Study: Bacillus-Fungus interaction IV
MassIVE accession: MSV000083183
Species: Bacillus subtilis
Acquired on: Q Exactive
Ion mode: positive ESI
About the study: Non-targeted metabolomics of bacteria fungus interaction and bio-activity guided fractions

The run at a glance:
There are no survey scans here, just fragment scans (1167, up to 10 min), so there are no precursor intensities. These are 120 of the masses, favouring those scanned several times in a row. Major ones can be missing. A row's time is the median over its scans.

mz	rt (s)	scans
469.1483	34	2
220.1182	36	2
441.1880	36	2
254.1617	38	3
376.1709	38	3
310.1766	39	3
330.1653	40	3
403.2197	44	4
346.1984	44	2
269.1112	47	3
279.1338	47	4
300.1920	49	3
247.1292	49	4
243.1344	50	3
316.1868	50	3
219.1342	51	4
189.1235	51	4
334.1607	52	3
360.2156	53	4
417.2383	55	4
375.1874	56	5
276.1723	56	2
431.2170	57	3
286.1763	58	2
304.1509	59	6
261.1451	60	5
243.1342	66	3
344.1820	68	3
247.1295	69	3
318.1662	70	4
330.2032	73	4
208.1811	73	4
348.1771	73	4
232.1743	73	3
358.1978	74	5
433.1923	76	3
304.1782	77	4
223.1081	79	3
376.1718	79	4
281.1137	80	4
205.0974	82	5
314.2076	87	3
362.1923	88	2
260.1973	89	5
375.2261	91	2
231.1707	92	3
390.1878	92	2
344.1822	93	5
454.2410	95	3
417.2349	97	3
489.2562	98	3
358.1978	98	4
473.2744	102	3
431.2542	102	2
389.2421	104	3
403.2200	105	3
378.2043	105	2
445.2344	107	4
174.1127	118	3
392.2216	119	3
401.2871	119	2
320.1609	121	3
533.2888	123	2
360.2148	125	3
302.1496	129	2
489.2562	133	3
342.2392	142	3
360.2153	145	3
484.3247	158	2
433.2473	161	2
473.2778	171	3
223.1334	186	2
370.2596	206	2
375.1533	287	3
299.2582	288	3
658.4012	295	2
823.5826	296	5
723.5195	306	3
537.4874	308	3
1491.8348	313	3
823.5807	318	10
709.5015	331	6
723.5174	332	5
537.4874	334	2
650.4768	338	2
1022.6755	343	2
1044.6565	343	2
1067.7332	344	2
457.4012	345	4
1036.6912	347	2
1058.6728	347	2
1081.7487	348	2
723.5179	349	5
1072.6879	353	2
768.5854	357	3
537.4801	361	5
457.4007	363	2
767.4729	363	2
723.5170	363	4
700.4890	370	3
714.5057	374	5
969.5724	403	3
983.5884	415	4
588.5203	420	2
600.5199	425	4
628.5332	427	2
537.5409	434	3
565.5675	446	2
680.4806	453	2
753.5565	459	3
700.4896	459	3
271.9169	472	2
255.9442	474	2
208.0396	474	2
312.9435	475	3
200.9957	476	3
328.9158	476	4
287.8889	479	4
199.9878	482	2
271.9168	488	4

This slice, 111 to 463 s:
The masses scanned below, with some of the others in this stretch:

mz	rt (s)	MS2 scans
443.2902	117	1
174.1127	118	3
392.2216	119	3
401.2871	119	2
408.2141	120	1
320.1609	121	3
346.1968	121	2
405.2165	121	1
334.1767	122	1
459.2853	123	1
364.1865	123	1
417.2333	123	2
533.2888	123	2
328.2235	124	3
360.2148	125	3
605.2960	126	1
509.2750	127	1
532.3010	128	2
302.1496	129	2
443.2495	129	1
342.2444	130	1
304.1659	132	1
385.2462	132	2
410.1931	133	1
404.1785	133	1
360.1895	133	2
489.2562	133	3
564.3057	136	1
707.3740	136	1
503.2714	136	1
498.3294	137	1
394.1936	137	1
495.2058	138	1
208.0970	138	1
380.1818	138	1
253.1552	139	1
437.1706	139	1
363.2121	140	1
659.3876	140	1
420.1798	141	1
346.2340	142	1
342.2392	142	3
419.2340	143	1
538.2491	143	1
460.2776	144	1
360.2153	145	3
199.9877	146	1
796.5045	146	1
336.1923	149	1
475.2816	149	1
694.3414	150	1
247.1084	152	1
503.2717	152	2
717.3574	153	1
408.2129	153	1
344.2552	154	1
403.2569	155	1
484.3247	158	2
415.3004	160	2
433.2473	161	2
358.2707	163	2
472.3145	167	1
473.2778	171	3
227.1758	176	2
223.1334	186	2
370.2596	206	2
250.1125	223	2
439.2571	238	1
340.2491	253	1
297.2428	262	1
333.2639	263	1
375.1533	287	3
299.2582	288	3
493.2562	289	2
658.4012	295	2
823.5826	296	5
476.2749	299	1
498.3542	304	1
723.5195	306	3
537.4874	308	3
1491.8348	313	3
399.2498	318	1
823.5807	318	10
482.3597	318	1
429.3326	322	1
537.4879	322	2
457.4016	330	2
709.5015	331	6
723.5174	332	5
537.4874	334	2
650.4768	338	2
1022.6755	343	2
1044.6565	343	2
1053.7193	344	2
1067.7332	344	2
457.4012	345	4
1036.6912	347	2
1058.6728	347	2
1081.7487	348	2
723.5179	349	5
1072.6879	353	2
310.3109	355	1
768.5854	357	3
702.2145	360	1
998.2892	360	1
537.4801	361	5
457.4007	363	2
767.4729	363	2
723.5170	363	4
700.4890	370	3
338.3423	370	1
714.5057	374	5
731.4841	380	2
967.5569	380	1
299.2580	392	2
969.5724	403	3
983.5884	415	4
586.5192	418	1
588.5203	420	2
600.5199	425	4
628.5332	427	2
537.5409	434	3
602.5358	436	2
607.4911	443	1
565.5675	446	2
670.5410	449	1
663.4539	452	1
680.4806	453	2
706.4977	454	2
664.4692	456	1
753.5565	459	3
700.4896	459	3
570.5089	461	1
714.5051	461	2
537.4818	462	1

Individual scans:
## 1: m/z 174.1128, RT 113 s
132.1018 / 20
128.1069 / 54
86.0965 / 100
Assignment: Tentatively N-acetyl-l-leucine, CC(=O)NC(CC(C)C)C(=O)O or a related isomer (C8H15NO3, [M+H]+). Likely class: Carboxylic acids and derivatives.
Peak assignments:
  86.0965 = C5H12N+ (loss of C3H4O3)
  128.1069 = C7H14NO+ (loss of CH2O2)
  132.1018 = C6H14NO2+ (loss of C2H2O)

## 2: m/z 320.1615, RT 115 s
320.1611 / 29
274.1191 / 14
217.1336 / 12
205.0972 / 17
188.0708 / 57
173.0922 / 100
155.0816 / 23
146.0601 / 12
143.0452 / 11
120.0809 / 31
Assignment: Tentative composition C16H22N3O4+.
Candidates for C16H21N3O4 [M+H]+, with the chance of each:
  0.14 Pro-Gly-Phe, O=C(CNC(=O)C1CCCN1)NC(Cc1ccccc1)C(=O)O
  0.86 none of these
Peak assignments:
  120.0809 = C8H10N+
  143.0452 = C5H7N2O3+ (loss of C11H15NO)
  146.0601 = C9H8NO+ (loss of C7H14N2O3)
  155.0816 = C7H11N2O2+ (loss of C9H11NO2)
  173.0922 = C7H13N2O3+ (loss of C9H9NO)
  188.0708 = C11H10NO2+ (loss of C5H12N2O2)
  205.0972 = C11H13N2O2+ (loss of C5H9NO2)
  217.1336 = C13H17N2O+ (loss of C3H5NO3)
  274.1191 = C14H16N3O3+ (loss of C2H6O)
  320.1611 = C16H22N3O4+ precursor

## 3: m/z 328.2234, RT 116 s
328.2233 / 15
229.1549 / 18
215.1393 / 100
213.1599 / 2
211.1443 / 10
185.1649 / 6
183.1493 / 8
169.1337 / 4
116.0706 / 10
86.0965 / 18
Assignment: Ion C16H30N3O4+, likely [M+H]+ of C16H29N3O4; structure open.
Candidates for C16H29N3O4 [M+H]+, with the chance of each:
  0.24 CCC(C)C(NC(=O)C1CCCN1C(=O)C(N)C(C)C)C(=O)O
  0.17 Diprotin B, CC(C)CC(NC(=O)C1CCCN1C(=O)C(N)C(C)C)C(=O)O
  0.07 Ile-Pro-Val, CCC(C)C(N)C(=O)N1CCCC1C(=O)NC(C(=O)O)C(C)C
  0.52 none of these
Peak assignments:
  86.0965 = C5H12N+
  116.0706 = C5H10NO2+
  169.1337 = C9H17N2O+ (loss of C7H13NO3)
  183.1493 = C10H19N2O+ (loss of C6H11NO3)
  185.1649 = C10H21N2O+ (loss of C6H9NO3)
  211.1443 = C11H19N2O2+ (loss of C5H11NO2)
  215.1393 = C10H19N2O3+ (loss of C6H11NO)
  229.1549 = C11H21N2O3+ (loss of C5H9NO)
  328.2233 = C16H30N3O4+ precursor

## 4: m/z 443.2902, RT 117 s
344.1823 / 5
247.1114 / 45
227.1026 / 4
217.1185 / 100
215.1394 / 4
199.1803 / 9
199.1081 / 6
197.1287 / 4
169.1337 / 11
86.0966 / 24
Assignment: Small ions: 169.1337 C9H17N2O+, 86.0966 C5H12N+. Often a marker: 86.0966 (leucine or isoleucine immonium); isomers are possible. Tentative formulas, best first: C26H39N2O4+ 0.15. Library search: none.

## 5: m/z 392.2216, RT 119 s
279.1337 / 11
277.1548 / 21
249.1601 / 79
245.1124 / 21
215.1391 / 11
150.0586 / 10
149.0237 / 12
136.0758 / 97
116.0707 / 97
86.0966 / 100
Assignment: Small ions: 136.0758 C8H10NO+, 116.0707 C5H10NO2+, 86.0966 C5H12N+. Often a marker: 136.0758 (tyrosine immonium), 86.0966 (leucine or isoleucine immonium); isomers are possible. Tentative formulas, best first: C17H34N3O5S+ 0.48. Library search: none.

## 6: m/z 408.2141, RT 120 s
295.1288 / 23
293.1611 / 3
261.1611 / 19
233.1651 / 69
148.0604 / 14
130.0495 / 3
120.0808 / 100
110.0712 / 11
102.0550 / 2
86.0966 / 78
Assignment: Ion C20H30N3O6+, likely [M+H]+ of C20H29N3O6; structure open.
Candidates for C20H29N3O6 [M+H]+, with the chance of each:
  0.28 Leu-Phe-Glu, CC(C)CC(N)C(=O)NC(Cc1ccccc1)C(=O)NC(CCC(=O)O)C(=O)O
  0.17 Ile-Phe-Glu, CCC(C)C(N)C(=O)NC(Cc1ccccc1)C(=O)NC(CCC(=O)O)C(=O)O
  0.55 none of these
Peak assignments:
  86.0966 = C5H12N+
  110.0712 = C5H8N3+
  120.0808 = C8H10N+
  148.0604 = C5H10NO4+
  233.1651 = C14H21N2O+ (loss of C6H9NO5)
  295.1288 = C14H19N2O5+ (loss of C6H11NO)

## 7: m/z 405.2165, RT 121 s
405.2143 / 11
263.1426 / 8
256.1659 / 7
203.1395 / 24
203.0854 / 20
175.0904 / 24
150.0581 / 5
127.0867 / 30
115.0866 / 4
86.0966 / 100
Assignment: Ion C17H33N4O5S+, likely [M+H]+ of C17H32N4O5S; structure open.
Peak assignments:
  86.0966 = C5H12N+
  115.0866 = C5H11N2O+
  127.0867 = C6H11N2O+
  150.0581 = C5H12NO2S+
  175.0904 = C7H15N2OS+
  203.1395 = C9H19N2O3+
  256.1659 = C12H22N3O3+ (loss of C5H11NO2S)
  263.1426 = C11H23N2O3S+ (loss of C6H10N2O2)
  405.2143 = C17H33N4O5S+ precursor

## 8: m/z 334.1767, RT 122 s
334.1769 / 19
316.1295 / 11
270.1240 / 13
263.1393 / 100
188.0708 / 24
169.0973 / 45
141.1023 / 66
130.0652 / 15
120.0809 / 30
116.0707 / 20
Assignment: Likely Ala-Pro-Phe, CC(N)C(=O)N1CCCC1C(=O)NC(Cc1ccccc1)C(=O)O or a close isomer (C17H23N3O4, [M+H]+).
Peak assignments:
  116.0707 = C5H10NO2+
  120.0809 = C8H10N+
  130.0652 = C9H8N+
  141.1023 = C7H13N2O+ (loss of C10H11NO3)
  169.0973 = C8H13N2O2+ (loss of C9H11NO2)
  188.0708 = C11H10NO2+ (loss of C6H14N2O2)
  263.1393 = C14H19N2O3+ (loss of C3H5NO)
  270.1240 = C15H16N3O2+
  334.1769 = C17H24N3O4+ precursor

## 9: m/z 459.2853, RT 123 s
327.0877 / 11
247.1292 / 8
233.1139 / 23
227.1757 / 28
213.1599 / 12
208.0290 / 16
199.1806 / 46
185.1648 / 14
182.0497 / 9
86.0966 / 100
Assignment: Small ions: 86.0966 C5H12N+. Often a marker: 86.0966 (leucine or isoleucine immonium); isomers are possible. Tentative formulas, best first: C26H39N2O5+ 0.38. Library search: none.

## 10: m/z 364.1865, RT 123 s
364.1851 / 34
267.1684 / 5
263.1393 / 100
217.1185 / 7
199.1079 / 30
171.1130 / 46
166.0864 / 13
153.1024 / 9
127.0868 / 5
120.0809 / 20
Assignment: Likely Thr-Pro-Phe, CC(O)C(N)C(=O)N1CCCC1C(=O)NC(Cc1ccccc1)C(=O)O or a close isomer (C18H25N3O5, [M+H]+).
Peak assignments:
  120.0809 = C8H10N+
  127.0868 = C6H11N2O+
  153.1024 = C8H13N2O+
  166.0864 = C9H12NO2+ (loss of C9H14N2O3)
  171.1130 = C8H15N2O2+ (loss of C10H11NO3)
  199.1079 = C9H15N2O3+ (loss of C9H11NO2)
  217.1185 = C9H17N2O4+ (loss of C9H9NO)
  263.1393 = C14H19N2O3+ (loss of C4H7NO2)
  364.1851 = C18H26N3O5+ precursor

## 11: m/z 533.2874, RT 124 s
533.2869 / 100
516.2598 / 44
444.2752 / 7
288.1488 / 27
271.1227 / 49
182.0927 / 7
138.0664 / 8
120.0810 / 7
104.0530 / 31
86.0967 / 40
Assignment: Ion C21H41N8O6S+, likely [M+H]+ of C21H40N8O6S; structure open.
Peak assignments:
  86.0967 = C5H12N+
  104.0530 = C4H10NS+
  120.0810 = C8H10N+
  138.0664 = C6H8N3O+
  182.0927 = C8H12N3O2+
  288.1488 = C11H22N5O2S+
  444.2752 = C19H38N7O3S+ (loss of C2H3NO3)
  516.2598 = C21H38N7O6S+ (loss of NH3)
  533.2869 = C21H41N8O6S+ precursor

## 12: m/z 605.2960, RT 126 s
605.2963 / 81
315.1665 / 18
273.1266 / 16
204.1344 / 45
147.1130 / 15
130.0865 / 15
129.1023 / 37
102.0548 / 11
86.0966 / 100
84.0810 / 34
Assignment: Ion C25H45N6O9S+, likely [M+H]+ of C25H44N6O9S; structure open. Likely class: Polypeptides.
Peak assignments:
  84.0810 = C5H10N+
  86.0966 = C5H12N+
  102.0548 = C4H8NO2+
  129.1023 = C6H13N2O+
  130.0865 = C6H12NO2+
  147.1130 = C6H15N2O2+
  204.1344 = C8H18N3O3+
  273.1266 = C12H21N2O3S+
  315.1665 = C13H23N4O5+
  605.2963 = C25H45N6O9S+ precursor

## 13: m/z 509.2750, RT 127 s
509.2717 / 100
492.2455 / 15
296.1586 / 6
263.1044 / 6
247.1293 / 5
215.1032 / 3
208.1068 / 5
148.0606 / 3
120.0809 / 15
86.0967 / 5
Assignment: Small ions: 148.0606 C5H10NO4+, 120.0809 C8H10N+, 86.0967 C5H12N+. Often a marker: 120.0809 (phenylalanine immonium), 86.0967 (leucine or isoleucine immonium); isomers are possible. Formula: undetermined. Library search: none.

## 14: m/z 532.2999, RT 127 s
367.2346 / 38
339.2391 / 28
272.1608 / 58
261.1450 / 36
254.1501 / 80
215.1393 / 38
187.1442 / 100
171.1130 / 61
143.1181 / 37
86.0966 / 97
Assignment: Small ions: 171.1130 C8H15N2O2+, 143.1181 C7H15N2O+, 86.0966 C5H12N+. Often a marker: 86.0966 (leucine or isoleucine immonium); isomers are possible. Tentative formulas, best first: C23H42N5O9+ 0.11. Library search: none.

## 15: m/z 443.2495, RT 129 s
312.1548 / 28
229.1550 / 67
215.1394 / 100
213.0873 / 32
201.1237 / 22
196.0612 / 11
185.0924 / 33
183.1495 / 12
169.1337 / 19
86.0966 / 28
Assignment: Ion C20H35N4O7+, likely [M+H]+ of C20H34N4O7; structure open.
Peak assignments:
  86.0966 = C5H12N+
  169.1337 = C9H17N2O+
  183.1495 = C10H19N2O+
  185.0924 = C8H13N2O3+
  196.0612 = C9H10NO4+
  201.1237 = C9H17N2O3+
  213.0873 = C9H13N2O4+
  215.1394 = C10H19N2O3+
  229.1550 = C11H21N2O3+
  312.1548 = C14H22N3O5+ (loss of C6H13NO2)

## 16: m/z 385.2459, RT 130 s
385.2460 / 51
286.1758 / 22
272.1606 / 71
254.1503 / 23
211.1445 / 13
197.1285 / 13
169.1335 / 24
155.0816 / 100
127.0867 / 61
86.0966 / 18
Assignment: Ion C18H33N4O5+, likely [M+H]+ of C18H32N4O5; structure open.
Peak assignments:
  86.0966 = C5H12N+
  127.0867 = C6H11N2O+
  155.0816 = C7H11N2O2+
  169.1335 = C9H17N2O+
  197.1285 = C10H17N2O2+ (loss of C8H16N2O3)
  211.1445 = C11H19N2O2+ (loss of C7H14N2O3)
  254.1503 = C12H20N3O3+ (loss of C6H13NO2)
  272.1606 = C12H22N3O4+ (loss of C6H11NO)
  286.1758 = C13H24N3O4+ (loss of C5H9NO)
  385.2460 = C18H33N4O5+ precursor

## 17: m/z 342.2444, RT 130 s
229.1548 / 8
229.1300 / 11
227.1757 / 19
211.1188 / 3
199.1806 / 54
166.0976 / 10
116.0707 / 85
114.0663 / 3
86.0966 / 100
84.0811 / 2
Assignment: Small ions: 116.0707 C5H10NO2+, 86.0966 C5H12N+. Often a marker: 86.0966 (leucine or isoleucine immonium); isomers are possible. Formula: undetermined. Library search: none.

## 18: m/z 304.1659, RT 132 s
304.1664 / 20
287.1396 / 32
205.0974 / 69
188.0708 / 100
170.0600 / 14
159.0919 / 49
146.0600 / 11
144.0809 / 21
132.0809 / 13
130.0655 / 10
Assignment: Likely Val-trp, CC(C)C(N)C(=O)NC(Cc1c[nH]c2ccccc12)C(=O)O or a close isomer (C16H21N3O3, [M+H]+).
Candidates for C16H21N3O3 [M+H]+, with the chance of each:
  0.25 Val-trp, CC(C)C(N)C(=O)NC(Cc1c[nH]c2ccccc12)C(=O)O
  0.09 tryptophylvaline, CC(C)C(NC(=O)C(N)Cc1c[nH]c2ccccc12)C(=O)O
  0.66 none of these
Peak assignments:
  130.0655 = C9H8N+ (loss of C7H14N2O3)
  132.0809 = C9H10N+ (loss of C7H12N2O3)
  144.0809 = C10H10N+ (loss of C6H12N2O3)
  146.0600 = C9H8NO+ (loss of C7H14N2O2)
  159.0919 = C10H11N2+ (loss of C6H11NO3)
  170.0600 = C11H8NO+ (loss of C5H14N2O2)
  188.0708 = C11H10NO2+ (loss of C5H12N2O)
  205.0974 = C11H13N2O2+ (loss of C5H9NO)
  287.1396 = C16H19N2O3+ (loss of NH3)
  304.1664 = C16H22N3O3+ precursor

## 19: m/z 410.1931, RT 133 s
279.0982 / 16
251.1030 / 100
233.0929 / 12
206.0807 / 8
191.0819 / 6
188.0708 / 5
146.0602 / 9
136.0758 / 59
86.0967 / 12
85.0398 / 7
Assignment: Ion C19H28N3O7+, likely [M+H]+ of C19H27N3O7; structure open.
Candidates for C19H27N3O7 [M+H]+, with the chance of each:
  0.27 Asp-Tyr-Leu, CC(C)CC(NC(=O)C(Cc1ccc(O)cc1)NC(=O)C(N)CC(=O)O)C(=O)O
  0.17 Asp-Tyr-Ile, CCC(C)C(NC(=O)C(Cc1ccc(O)cc1)NC(=O)C(N)CC(=O)O)C(=O)O
  0.56 none of these
Peak assignments:
  85.0398 = C3H5N2O+
  86.0967 = C5H12N+
  136.0758 = C8H10NO+
  146.0602 = C9H8NO+
  188.0708 = C11H10NO2+
  191.0819 = C10H11N2O2+
  206.0807 = C11H12NO3+
  233.0929 = C12H13N2O3+ (loss of C7H15NO4)
  251.1030 = C12H15N2O4+ (loss of C7H13NO3)
  279.0982 = C13H15N2O5+ (loss of C6H13NO2)

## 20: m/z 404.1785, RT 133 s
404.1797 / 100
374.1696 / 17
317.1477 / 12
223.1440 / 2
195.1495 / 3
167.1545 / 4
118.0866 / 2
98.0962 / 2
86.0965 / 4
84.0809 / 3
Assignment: Tentative composition C18H27N3NaO6+.
Peak assignments:
  84.0809 = C5H10N+
  86.0965 = C5H12N+
  98.0962 = C6H12N+
  118.0866 = C5H12NO2+
  167.1545 = C10H19N2+
  195.1495 = C11H19N2O+
  223.1440 = C12H19N2O2+ (loss of C6H8NNaO4)
  317.1477 = C15H22N2NaO4+ (loss of C3H5NO2)
  374.1696 = C17H25N3NaO5+ (loss of CH2O)
  404.1797 = C18H27N3NaO6+ precursor

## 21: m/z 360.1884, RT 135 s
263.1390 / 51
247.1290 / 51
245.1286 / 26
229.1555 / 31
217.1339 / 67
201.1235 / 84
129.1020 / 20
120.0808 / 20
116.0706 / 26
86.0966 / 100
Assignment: Small ions: 129.1020 C6H13N2O+, 120.0808 C8H10N+, 116.0706 C5H10NO2+, 86.0966 C5H12N+. Often a marker: 120.0808 (phenylalanine immonium), 86.0966 (leucine or isoleucine immonium); isomers are possible. Formula: undetermined. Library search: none.

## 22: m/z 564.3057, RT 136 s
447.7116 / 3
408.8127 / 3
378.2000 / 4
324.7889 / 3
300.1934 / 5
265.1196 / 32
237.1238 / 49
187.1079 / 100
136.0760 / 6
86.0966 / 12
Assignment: Small ions: 136.0760 C8H10NO+, 86.0966 C5H12N+. Formula: undetermined. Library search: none.

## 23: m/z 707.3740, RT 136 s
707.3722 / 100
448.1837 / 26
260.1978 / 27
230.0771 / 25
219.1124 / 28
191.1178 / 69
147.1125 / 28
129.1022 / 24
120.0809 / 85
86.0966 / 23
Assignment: Tentative composition C32H51N8O10+. Another ion of the same compound would help confirm this.
Peak assignments:
  86.0966 = C5H12N+
  120.0809 = C8H10N+
  129.1022 = C6H13N2O+
  147.1125 = C6H15N2O2+
  191.1178 = C11H15N2O+
  219.1124 = C12H15N2O2+
  230.0771 = C8H12N3O5+
  260.1978 = C12H26N3O3+
  448.1837 = C20H26N5O7+
  707.3722 = C32H51N8O10+ precursor

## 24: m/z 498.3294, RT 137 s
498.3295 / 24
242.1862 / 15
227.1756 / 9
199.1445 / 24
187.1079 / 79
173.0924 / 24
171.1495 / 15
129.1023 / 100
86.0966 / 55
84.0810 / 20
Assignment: Tentative composition C24H44N5O6+.
Peak assignments:
  84.0810 = C5H10N+
  86.0966 = C5H12N+
  129.1023 = C6H13N2O+
  171.1495 = C9H19N2O+
  173.0924 = C7H13N2O3+
  187.1079 = C8H15N2O3+
  199.1445 = C10H19N2O2+
  227.1756 = C12H23N2O2+
  242.1862 = C12H24N3O2+
  498.3295 = C24H44N5O6+ precursor

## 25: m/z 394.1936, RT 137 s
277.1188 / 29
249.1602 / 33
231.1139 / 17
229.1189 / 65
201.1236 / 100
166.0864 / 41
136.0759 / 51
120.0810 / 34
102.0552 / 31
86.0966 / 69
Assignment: Small ions: 136.0759 C8H10NO+, 120.0810 C8H10N+, 102.0552 C4H8NO2+, 86.0966 C5H12N+. Often a marker: 136.0759 (tyrosine immonium), 120.0810 (phenylalanine immonium), 86.0966 (leucine or isoleucine immonium); isomers are possible. Formula: undetermined. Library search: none.

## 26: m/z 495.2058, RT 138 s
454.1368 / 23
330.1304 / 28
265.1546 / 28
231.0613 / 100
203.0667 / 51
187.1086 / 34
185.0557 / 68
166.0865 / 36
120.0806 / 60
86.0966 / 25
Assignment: Small ions: 166.0865 C9H12NO2+, 120.0806 C8H10N+, 86.0966 C5H12N+. Often a marker: 120.0806 (phenylalanine immonium), 86.0966 (leucine or isoleucine immonium); isomers are possible. Formula: undetermined. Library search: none.

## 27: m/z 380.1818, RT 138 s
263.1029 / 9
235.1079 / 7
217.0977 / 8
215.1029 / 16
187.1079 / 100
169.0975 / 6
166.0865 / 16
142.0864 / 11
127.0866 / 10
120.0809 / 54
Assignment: Likely Asp-Val-Phe, CC(C)C(NC(=O)C(N)CC(=O)O)C(=O)NC(Cc1ccccc1)C(=O)O or a close isomer (C18H25N3O6, [M+H]+). Likely class: Polypeptides.
Peak assignments:
  120.0809 = C8H10N+
  127.0866 = C6H11N2O+
  142.0864 = C7H12NO2+
  166.0865 = C9H12NO2+
  169.0975 = C8H13N2O2+
  187.1079 = C8H15N2O3+ (loss of C10H11NO3)
  215.1029 = C9H15N2O4+ (loss of C9H11NO2)
  217.0977 = C12H13N2O2+ (loss of C6H13NO4)
  235.1079 = C12H15N2O3+ (loss of C6H11NO3)
  263.1029 = C13H15N2O4+ (loss of C5H11NO2)

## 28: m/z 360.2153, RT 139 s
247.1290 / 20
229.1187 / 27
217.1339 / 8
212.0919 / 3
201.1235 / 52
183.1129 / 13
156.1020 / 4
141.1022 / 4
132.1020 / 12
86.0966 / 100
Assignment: Small ions: 132.1020 C6H14NO2+, 86.0966 C5H12N+. Often a marker: 86.0966 (leucine or isoleucine immonium); isomers are possible. Formula: undetermined. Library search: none.

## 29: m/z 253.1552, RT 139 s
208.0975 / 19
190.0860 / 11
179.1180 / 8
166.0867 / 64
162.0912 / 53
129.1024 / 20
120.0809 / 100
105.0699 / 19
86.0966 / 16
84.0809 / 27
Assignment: Tentatively Phe-C4:0, CCCC(=O)NC(Cc1ccccc1)C(=O)O (C13H17NO3, [M+NH4]+).
Candidates for C13H17NO3 [M+NH4]+, with the chance of each:
  0.61 Phe-C4:0, CCCC(=O)NC(Cc1ccccc1)C(=O)O
  0.39 none of these
Peak assignments:
  84.0809 = C5H10N+ (loss of C8H11NO3)
  86.0966 = C5H12N+ (loss of C8H9NO3)
  105.0699 = C8H9+ (loss of C5H12N2O3)
  120.0809 = C8H10N+ (loss of C5H11NO3)
  129.1024 = C6H13N2O+ (loss of C7H8O2)
  162.0912 = C10H12NO+ (loss of C3H9NO2)
  166.0867 = C9H12NO2+ (loss of C4H9NO)
  179.1180 = C10H15N2O+ (loss of C3H6O2)
  190.0860 = C11H12NO2+
  208.0975 = C11H14NO3+ (loss of C2H7N)

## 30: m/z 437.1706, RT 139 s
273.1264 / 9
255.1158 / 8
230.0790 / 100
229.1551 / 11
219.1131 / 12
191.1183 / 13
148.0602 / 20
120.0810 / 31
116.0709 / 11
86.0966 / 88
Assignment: Small ions: 120.0810 C8H10N+, 116.0709 C5H10NO2+, 86.0966 C5H12N+. Often a marker: 120.0810 (phenylalanine immonium), 86.0966 (leucine or isoleucine immonium); isomers are possible. Tentative formulas, best first: C16H29N4O8S+ 0.18. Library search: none.

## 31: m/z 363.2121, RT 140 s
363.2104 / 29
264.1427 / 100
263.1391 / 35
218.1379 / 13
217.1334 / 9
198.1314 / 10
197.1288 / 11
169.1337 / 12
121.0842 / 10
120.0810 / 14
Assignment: Small ions: 169.1337 C9H17N2O+, 120.0810 C8H10N+. Formula: undetermined. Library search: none.

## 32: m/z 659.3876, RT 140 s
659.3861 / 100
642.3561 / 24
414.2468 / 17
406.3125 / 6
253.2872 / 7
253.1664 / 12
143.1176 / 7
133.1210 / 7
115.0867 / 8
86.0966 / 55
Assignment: Ion C27H51N10O9+, likely [M+H]+ of C27H50N10O9; structure open.
Peak assignments:
  86.0966 = C5H12N+
  115.0867 = C5H11N2O+
  143.1176 = C7H15N2O+
  253.1664 = C12H21N4O2+
  414.2468 = C17H32N7O5+
  642.3561 = C27H48N9O9+ (loss of NH3)
  659.3861 = C27H51N10O9+ precursor

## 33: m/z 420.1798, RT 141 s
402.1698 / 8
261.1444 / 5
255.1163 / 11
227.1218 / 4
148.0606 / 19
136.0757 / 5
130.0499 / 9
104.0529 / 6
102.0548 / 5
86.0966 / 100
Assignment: Ion C17H30N3O7S+, likely [M+H]+ of C17H29N3O7S; structure open.
Candidates for C17H29N3O7S [M+H]+, with the chance of each:
  0.49 CSCCC(NC=O)C(=O)NC(CC(C)C)C(=O)NC(CCC(=O)O)C(=O)O
  0.51 none of these
Peak assignments:
  86.0966 = C5H12N+
  102.0548 = C4H8NO2+
  104.0529 = C4H10NS+
  130.0499 = C5H8NO3+
  136.0757 = C8H10NO+
  148.0606 = C5H10NO4+
  227.1218 = C11H19N2OS+ (loss of C6H11NO6)
  255.1163 = C12H19N2O2S+ (loss of C5H11NO5)
  261.1444 = C11H21N2O5+ (loss of C6H9NO2S)
  402.1698 = C17H28N3O6S+ (loss of H2O)

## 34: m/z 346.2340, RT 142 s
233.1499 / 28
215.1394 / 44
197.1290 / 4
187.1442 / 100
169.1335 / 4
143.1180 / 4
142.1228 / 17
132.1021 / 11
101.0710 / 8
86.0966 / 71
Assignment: Ion C16H32N3O5+, likely [M+H]+ of C16H31N3O5; structure open.
Candidates for C16H31N3O5 [M+H]+, with the chance of each:
  0.13 Thr-Ile-Ile, CCC(C)C(NC(=O)C(NC(=O)C(N)C(C)O)C(C)CC)C(=O)O
  0.07 Thr-Ile-Leu, CCC(C)C(NC(=O)C(N)C(C)O)C(=O)NC(CC(C)C)C(=O)O
  0.05 Thr-Leu-Ile, CCC(C)C(NC(=O)C(CC(C)C)NC(=O)C(N)C(C)O)C(=O)O
  0.75 none of these
Peak assignments:
  86.0966 = C5H12N+
  101.0710 = C4H9N2O+
  132.1021 = C6H14NO2+
  142.1228 = C8H16NO+
  143.1180 = C7H15N2O+
  187.1442 = C9H19N2O2+ (loss of C7H13NO3)
  215.1394 = C10H19N2O3+ (loss of C6H13NO2)
  233.1499 = C10H21N2O4+ (loss of C6H11NO)

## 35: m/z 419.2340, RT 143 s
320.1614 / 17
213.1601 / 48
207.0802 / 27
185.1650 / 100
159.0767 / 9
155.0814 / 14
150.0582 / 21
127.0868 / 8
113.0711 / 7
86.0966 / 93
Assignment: Ion C18H35N4O5S+, likely [M+H]+ of C18H34N4O5S; structure open.
Peak assignments:
  86.0966 = C5H12N+
  113.0711 = C5H9N2O+
  127.0868 = C6H11N2O+
  150.0582 = C5H12NO2S+
  155.0814 = C7H11N2O2+
  159.0767 = C6H11N2O3+
  185.1650 = C10H21N2O+
  213.1601 = C11H21N2O2+

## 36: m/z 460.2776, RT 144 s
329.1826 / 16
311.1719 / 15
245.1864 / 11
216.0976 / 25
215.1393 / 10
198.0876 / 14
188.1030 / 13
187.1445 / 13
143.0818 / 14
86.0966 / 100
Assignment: Ion C20H38N5O7+, likely [M+H]+ of C20H37N5O7; structure open.
Peak assignments:
  86.0966 = C5H12N+
  143.0818 = C6H11N2O2+
  187.1445 = C9H19N2O2+
  188.1030 = C7H14N3O3+
  198.0876 = C8H12N3O3+
  215.1393 = C10H19N2O3+
  216.0976 = C8H14N3O4+
  245.1864 = C12H25N2O3+
  311.1719 = C14H23N4O4+ (loss of C6H15NO3)
  329.1826 = C14H25N4O5+ (loss of C6H13NO2)

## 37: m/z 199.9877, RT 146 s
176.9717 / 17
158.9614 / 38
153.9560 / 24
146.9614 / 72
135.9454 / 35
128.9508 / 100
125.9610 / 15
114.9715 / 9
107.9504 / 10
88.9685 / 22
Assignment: Likely inorganic or metal-containing ion.

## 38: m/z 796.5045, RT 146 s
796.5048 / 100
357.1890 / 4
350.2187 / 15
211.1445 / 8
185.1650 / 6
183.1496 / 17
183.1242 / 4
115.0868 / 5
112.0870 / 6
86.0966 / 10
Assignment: Ion C36H66N11O9+, likely [M+H]+ of C36H65N11O9; structure open.
Peak assignments:
  86.0966 = C5H12N+
  112.0870 = C5H10N3+
  115.0868 = C5H11N2O+
  183.1242 = C8H15N4O+
  183.1496 = C10H19N2O+
  185.1650 = C10H21N2O+
  211.1445 = C11H19N2O2+
  796.5048 = C36H66N11O9+ precursor

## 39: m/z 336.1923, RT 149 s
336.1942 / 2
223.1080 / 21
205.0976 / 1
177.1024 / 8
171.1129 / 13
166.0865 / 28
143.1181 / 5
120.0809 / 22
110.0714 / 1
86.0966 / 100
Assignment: Tentatively Ile-Gly-Phe, CCC(C)C(N)C(=O)NCC(=O)NC(Cc1ccccc1)C(=O)O or a related isomer (C17H25N3O4, [M+H]+).
Peak assignments:
  86.0966 = C5H12N+
  120.0809 = C8H10N+
  143.1181 = C7H15N2O+ (loss of C10H11NO3)
  166.0865 = C9H12NO2+ (loss of C8H14N2O2)
  171.1129 = C8H15N2O2+ (loss of C9H11NO2)
  177.1024 = C10H13N2O+ (loss of C7H13NO3)
  223.1080 = C11H15N2O3+ (loss of C6H11NO)
  336.1942 = C17H26N3O4+ precursor

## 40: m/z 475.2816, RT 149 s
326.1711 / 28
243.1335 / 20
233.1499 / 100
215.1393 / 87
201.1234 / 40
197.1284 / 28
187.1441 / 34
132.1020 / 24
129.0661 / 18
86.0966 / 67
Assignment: Small ions: 132.1020 C6H14NO2+, 129.0661 C5H9N2O2+, 86.0966 C5H12N+. Often a marker: 86.0966 (leucine or isoleucine immonium); isomers are possible. Formula: undetermined. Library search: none.

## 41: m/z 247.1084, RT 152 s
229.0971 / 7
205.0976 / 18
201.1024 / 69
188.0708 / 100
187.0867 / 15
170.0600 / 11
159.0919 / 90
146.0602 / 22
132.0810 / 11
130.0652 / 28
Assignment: [M+H]+, C13H14N2O3, c1[nH]c2ccccc2c1CC(NC(C)=O)C(=O)O, N-Acetyltryptophan [level 2].
Peak assignments:
  130.0652 = C9H8N+ indolylmethyl (quinolinium)
  132.0810 = C9H10N+ (*Cc1c[nH]c2ccccc12)
  146.0602 = C9H8NO+ (loss of C4H7NO2)
  159.0919 = C10H11N2+ tryptophan immonium
  170.0600 = C11H8NO+ (loss of C2H7NO2)
  187.0867 = C11H11N2O+ (loss of C2H4O2)
  188.0708 = C11H10NO2+ (*C(Cc1c[nH]c2ccccc12)C(=O)O)
  201.1024 = C12H13N2O+ (loss of CH2O2)
  205.0976 = C11H13N2O2+ (loss of C2H2O)
  229.0971 = C13H13N2O2+ (loss of H2O)

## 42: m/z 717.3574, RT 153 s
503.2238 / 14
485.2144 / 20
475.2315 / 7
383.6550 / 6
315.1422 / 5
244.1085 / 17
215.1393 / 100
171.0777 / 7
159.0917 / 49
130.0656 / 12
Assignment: Ion C33H49N8O10+, likely [M+H]+ of C33H48N8O10; structure open.
Peak assignments:
  130.0656 = C9H8N+
  159.0917 = C10H11N2+
  215.1393 = C10H19N2O3+
  244.1085 = C13H14N3O2+
  315.1422 = C11H19N6O5+
  503.2238 = C23H31N6O7+

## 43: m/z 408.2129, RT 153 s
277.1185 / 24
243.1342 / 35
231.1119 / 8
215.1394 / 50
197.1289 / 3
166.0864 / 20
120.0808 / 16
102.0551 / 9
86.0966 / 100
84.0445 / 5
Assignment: Tentatively Ile-Glu-Phe, CCC(C)C(N)C(=O)NC(CCC(=O)O)C(=O)NC(Cc1ccccc1)C(=O)O or a related isomer (C20H29N3O6, [M+H]+).
Candidates for C20H29N3O6 [M+H]+, with the chance of each:
  0.34 Ile-Glu-Phe, CCC(C)C(N)C(=O)NC(CCC(=O)O)C(=O)NC(Cc1ccccc1)C(=O)O
  0.09 Leu-Glu-Phe, CC(C)CC(N)C(=O)NC(CCC(=O)O)C(=O)NC(Cc1ccccc1)C(=O)O
  0.04 Glu-Ile-Phe, CCC(C)C(NC(=O)C(N)CCC(=O)O)C(=O)NC(Cc1ccccc1)C(=O)O
  0.53 none of these
Peak assignments:
  84.0445 = C4H6NO+
  86.0966 = C5H12N+
  102.0551 = C4H8NO2+
  120.0808 = C8H10N+
  166.0864 = C9H12NO2+
  215.1394 = C10H19N2O3+ (loss of C10H11NO3)
  243.1342 = C11H19N2O4+ (loss of C9H11NO2)
  277.1185 = C14H17N2O4+ (loss of C6H13NO2)

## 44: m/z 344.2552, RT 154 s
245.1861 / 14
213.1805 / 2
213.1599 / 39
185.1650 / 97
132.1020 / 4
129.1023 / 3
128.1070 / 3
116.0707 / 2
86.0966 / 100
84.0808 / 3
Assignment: Tentatively Val-Leu-Ile, CCC(C)C(NC(=O)C(CC(C)C)NC(=O)C(N)C(C)C)C(=O)O or a related isomer (C17H33N3O4, [M+H]+).
Peak assignments:
  86.0966 = C5H12N+
  132.1020 = C6H14NO2+
  185.1650 = C10H21N2O+ (loss of C7H13NO3)
  213.1599 = C11H21N2O2+ (loss of C6H13NO2)
  245.1861 = C12H25N2O3+ (loss of C5H9NO)

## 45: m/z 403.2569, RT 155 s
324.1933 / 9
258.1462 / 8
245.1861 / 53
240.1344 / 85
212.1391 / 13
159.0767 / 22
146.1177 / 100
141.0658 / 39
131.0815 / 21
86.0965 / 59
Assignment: Tentative composition C18H35N4O6+.
Peak assignments:
  86.0965 = C5H12N+
  131.0815 = C5H11N2O2+
  141.0658 = C6H9N2O2+
  146.1177 = C7H16NO2+
  159.0767 = C6H11N2O3+
  212.1391 = C10H18N3O2+ (loss of C8H17NO4)
  240.1344 = C11H18N3O3+ (loss of C7H17NO3)
  245.1861 = C12H25N2O3+ (loss of C6H10N2O3)

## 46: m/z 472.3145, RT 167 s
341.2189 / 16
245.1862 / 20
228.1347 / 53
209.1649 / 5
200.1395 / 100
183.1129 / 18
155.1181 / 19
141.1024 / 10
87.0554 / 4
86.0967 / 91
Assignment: Ion C22H42N5O6+, likely [M+H]+ of C22H41N5O6; structure open.
Peak assignments:
  86.0967 = C5H12N+
  87.0554 = C3H7N2O+
  141.1024 = C7H13N2O+
  155.1181 = C8H15N2O+
  183.1129 = C9H15N2O2+
  200.1395 = C9H18N3O2+
  209.1649 = C12H21N2O+
  228.1347 = C10H18N3O3+
  245.1862 = C12H25N2O3+
  341.2189 = C16H29N4O4+ (loss of C6H13NO2)

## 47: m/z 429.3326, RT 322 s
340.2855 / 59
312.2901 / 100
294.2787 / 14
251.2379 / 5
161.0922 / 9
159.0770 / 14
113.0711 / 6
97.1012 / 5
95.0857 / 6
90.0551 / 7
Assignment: Ion C23H45N2O5+, likely [M+H]+ of C23H44N2O5; structure open.
Candidates for C23H44N2O5 [M+H]+, with the chance of each:
  0.17 CCCCCCCCCCCCCCC(O)CC(=O)NC(C)C(=O)NC(C)C(=O)O (in silico)
  0.83 none of these
Peak assignments:
  90.0551 = C3H8NO2+
  95.0857 = C7H11+
  97.1012 = C7H13+
  113.0711 = C5H9N2O+
  159.0770 = C6H11N2O3+
  161.0922 = C6H13N2O3+
  251.2379 = C17H31O+ (loss of C6H14N2O4)
  294.2787 = C19H36NO+ (loss of C4H9NO4)
  312.2901 = C19H38NO2+ (loss of C4H7NO3)
  340.2855 = C20H38NO3+ (loss of C3H7NO2)

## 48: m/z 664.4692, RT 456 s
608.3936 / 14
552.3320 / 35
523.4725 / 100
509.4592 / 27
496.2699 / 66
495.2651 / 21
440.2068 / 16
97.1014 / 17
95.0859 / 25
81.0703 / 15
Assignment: Small ions: 97.1014 C7H13+, 95.0859 C7H11+, 81.0703 C6H9+. Formula: undetermined. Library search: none.

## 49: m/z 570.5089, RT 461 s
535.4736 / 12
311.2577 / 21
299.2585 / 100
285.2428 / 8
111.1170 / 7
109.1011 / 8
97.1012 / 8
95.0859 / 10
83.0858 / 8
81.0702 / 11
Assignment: Level 3: DG 15:0_16:1 | C34H64O5 | [M+NH4]+. Double-bond positions are not determined.
Peak assignments:
  81.0702 = C6H9+
  83.0858 = C6H11+
  95.0859 = C7H11+
  97.1012 = C7H13+
  109.1011 = C8H13+
  111.1170 = C8H15+
  285.2428 = C17H33O3+
  299.2585 = C18H35O3+
  311.2577 = C19H35O3+
  535.4736 = C34H63O4+ (loss of H2O + NH3)

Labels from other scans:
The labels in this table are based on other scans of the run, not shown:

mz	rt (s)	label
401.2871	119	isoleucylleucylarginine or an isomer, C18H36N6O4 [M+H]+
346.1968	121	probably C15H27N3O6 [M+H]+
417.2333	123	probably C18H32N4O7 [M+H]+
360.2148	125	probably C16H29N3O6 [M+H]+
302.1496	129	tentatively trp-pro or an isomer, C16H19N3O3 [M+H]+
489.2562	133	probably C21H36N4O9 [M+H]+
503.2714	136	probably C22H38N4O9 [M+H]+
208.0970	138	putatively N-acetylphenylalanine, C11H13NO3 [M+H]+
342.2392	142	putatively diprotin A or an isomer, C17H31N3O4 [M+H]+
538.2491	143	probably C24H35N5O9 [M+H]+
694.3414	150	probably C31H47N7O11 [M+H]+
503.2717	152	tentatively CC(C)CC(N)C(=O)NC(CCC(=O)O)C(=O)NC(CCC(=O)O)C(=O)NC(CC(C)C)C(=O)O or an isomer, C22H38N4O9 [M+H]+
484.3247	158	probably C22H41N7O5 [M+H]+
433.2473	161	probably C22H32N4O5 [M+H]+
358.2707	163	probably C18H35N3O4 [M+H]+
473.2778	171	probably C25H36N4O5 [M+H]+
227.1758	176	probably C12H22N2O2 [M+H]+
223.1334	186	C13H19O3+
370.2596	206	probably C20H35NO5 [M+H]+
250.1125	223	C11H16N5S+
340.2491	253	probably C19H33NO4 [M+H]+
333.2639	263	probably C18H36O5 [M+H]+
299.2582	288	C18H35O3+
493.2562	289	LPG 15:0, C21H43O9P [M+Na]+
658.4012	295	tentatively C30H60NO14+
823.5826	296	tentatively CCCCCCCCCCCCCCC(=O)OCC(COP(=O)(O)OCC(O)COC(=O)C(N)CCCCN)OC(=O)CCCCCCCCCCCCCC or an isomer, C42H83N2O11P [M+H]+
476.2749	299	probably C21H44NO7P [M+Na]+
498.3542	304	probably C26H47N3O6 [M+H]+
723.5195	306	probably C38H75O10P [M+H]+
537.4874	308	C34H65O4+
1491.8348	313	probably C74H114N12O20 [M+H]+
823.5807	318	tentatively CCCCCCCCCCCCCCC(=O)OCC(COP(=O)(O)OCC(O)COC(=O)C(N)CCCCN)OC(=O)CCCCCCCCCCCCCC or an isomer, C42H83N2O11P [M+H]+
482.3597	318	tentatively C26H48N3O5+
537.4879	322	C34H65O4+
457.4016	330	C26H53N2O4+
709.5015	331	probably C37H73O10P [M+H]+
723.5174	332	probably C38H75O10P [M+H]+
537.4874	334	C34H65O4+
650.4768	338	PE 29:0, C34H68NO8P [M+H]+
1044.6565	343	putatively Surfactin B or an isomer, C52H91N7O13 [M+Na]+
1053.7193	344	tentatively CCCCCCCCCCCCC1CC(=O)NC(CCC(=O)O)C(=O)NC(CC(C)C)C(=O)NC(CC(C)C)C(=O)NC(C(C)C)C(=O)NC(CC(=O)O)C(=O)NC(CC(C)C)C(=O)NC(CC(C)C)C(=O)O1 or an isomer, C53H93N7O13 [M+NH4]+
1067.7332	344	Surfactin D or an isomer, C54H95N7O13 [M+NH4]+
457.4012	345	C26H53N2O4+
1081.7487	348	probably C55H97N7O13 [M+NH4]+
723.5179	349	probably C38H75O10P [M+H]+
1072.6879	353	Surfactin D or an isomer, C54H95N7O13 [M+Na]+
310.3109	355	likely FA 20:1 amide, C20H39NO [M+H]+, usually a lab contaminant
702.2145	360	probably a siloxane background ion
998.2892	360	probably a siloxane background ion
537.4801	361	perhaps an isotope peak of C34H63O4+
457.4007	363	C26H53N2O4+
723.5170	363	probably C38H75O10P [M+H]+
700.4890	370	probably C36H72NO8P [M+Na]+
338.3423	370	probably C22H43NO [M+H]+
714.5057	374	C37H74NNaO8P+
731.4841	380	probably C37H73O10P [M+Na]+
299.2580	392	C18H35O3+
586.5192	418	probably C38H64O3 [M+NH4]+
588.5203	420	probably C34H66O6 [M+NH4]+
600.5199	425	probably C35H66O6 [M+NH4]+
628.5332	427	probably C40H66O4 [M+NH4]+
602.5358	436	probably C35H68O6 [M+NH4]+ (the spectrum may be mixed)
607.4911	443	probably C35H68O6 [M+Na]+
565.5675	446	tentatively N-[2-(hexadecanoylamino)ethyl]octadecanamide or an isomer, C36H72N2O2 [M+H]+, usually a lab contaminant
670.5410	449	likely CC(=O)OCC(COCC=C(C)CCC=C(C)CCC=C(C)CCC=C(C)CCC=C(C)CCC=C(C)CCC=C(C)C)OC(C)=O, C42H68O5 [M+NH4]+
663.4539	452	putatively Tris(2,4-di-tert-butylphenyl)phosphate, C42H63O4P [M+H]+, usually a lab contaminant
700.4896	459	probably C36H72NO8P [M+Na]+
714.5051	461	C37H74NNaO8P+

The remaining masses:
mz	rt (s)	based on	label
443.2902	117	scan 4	not assigned
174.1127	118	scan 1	tentatively N-acetyl-l-leucine or an isomer, C8H15NO3 [M+H]+
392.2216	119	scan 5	not assigned
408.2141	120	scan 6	probably C20H29N3O6 [M+H]+
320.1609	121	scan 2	tentatively C16H22N3O4+
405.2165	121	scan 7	probably C17H32N4O5S [M+H]+
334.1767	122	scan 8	likely Ala-Pro-Phe or an isomer, C17H23N3O4 [M+H]+
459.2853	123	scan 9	not assigned
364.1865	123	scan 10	likely Thr-Pro-Phe or an isomer, C18H25N3O5 [M+H]+
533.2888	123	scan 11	probably C21H40N8O6S [M+H]+
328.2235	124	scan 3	probably C16H29N3O4 [M+H]+
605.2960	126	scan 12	probably C25H44N6O9S [M+H]+
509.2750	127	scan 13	not assigned
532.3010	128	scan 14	not assigned
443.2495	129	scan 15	probably C20H34N4O7 [M+H]+
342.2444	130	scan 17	not assigned
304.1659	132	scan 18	likely Val-trp or an isomer, C16H21N3O3 [M+H]+
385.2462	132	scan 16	probably C18H32N4O5 [M+H]+
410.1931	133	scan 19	probably C19H27N3O7 [M+H]+
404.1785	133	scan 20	tentatively C18H27N3NaO6+
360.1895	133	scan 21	not assigned
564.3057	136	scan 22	not assigned
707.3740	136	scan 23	tentatively C32H51N8O10+
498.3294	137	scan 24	tentatively C24H44N5O6+
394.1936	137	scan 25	not assigned
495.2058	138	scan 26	not assigned
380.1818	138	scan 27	likely Asp-Val-Phe or an isomer, C18H25N3O6 [M+H]+
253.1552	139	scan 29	tentatively Phe-C4:0, C13H17NO3 [M+NH4]+
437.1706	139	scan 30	not assigned
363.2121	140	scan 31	not assigned
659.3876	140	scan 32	probably C27H50N10O9 [M+H]+
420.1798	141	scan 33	probably C17H29N3O7S [M+H]+
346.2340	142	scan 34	probably C16H31N3O5 [M+H]+
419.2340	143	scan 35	probably C18H34N4O5S [M+H]+
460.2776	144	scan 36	probably C20H37N5O7 [M+H]+
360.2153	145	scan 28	not assigned
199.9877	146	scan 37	probably an inorganic or metal-containing ion
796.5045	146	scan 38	probably C36H65N11O9 [M+H]+
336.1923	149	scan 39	tentatively Ile-Gly-Phe or an isomer, C17H25N3O4 [M+H]+
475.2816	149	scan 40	not assigned
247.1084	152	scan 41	putatively N-Acetyltryptophan, C13H14N2O3 [M+H]+
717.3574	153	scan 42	probably C33H48N8O10 [M+H]+
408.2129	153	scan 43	tentatively Ile-Glu-Phe or an isomer, C20H29N3O6 [M+H]+
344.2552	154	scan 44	tentatively Val-Leu-Ile or an isomer, C17H33N3O4 [M+H]+
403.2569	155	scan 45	tentatively C18H35N4O6+
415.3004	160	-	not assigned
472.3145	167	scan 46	probably C22H41N5O6 [M+H]+
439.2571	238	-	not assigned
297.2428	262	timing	probably [M+H-2H2O]+ of the molecule that gives 333.2639 (C18H36O5)
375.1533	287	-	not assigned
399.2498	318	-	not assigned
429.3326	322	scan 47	probably C23H44N2O5 [M+H]+
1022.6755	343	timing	probably [M+H]+ of the molecule that gives 1044.6565 (putatively Surfactin B or an isomer)
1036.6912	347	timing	probably [M+H]+ of the molecule that gives 1053.7193 (C53H93N7O13)
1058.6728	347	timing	probably [M+Na]+ of the molecule that gives 1053.7193 (C53H93N7O13)
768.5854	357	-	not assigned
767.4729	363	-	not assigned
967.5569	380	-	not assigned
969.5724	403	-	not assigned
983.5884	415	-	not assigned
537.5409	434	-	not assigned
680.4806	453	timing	probably [M+NH4]+ of the molecule that gives 663.4539 (putatively Tris(2,4-di-tert-butylphenyl)phosphate), usually a lab contaminant
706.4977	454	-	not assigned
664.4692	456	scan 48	not assigned
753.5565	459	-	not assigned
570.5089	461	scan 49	DG 15:0_16:1, C34H64O5 [M+NH4]+
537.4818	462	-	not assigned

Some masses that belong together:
- At 263 s, 2 masses probably come from one molecule, C18H36O5: 333.2639 [M+H]+ and 297.2428 [M+H-2H2O]+.
- At 343 s, 2 masses probably come from one molecule, putatively Surfactin B or an isomer (C52H91N7O13): 1044.6565 [M+Na]+ and 1022.6755 [M+H]+.
- At 344 s, 3 masses probably come from one molecule, tentatively CCCCCCCCCCCCC1CC(=O)NC(CCC(=O)O)C(=O)NC(CC(C)C)C(=O)NC(CC(C)C)C(=O)NC(C(C)C)C(=O)NC(CC(=O)O)C(=O)NC(CC(C)C)C(=O)NC(CC(C)C)C(=O)O1 or an isomer (C53H93N7O13): 1053.7193 [M+NH4]+, 1036.6912 [M+H]+ and 1058.6728 [M+Na]+.
- At 452 s, 2 masses probably come from one molecule, putatively Tris(2,4-di-tert-butylphenyl)phosphate (C42H63O4P), usually a lab contaminant: 663.4539 [M+H]+ and 680.4806 [M+NH4]+.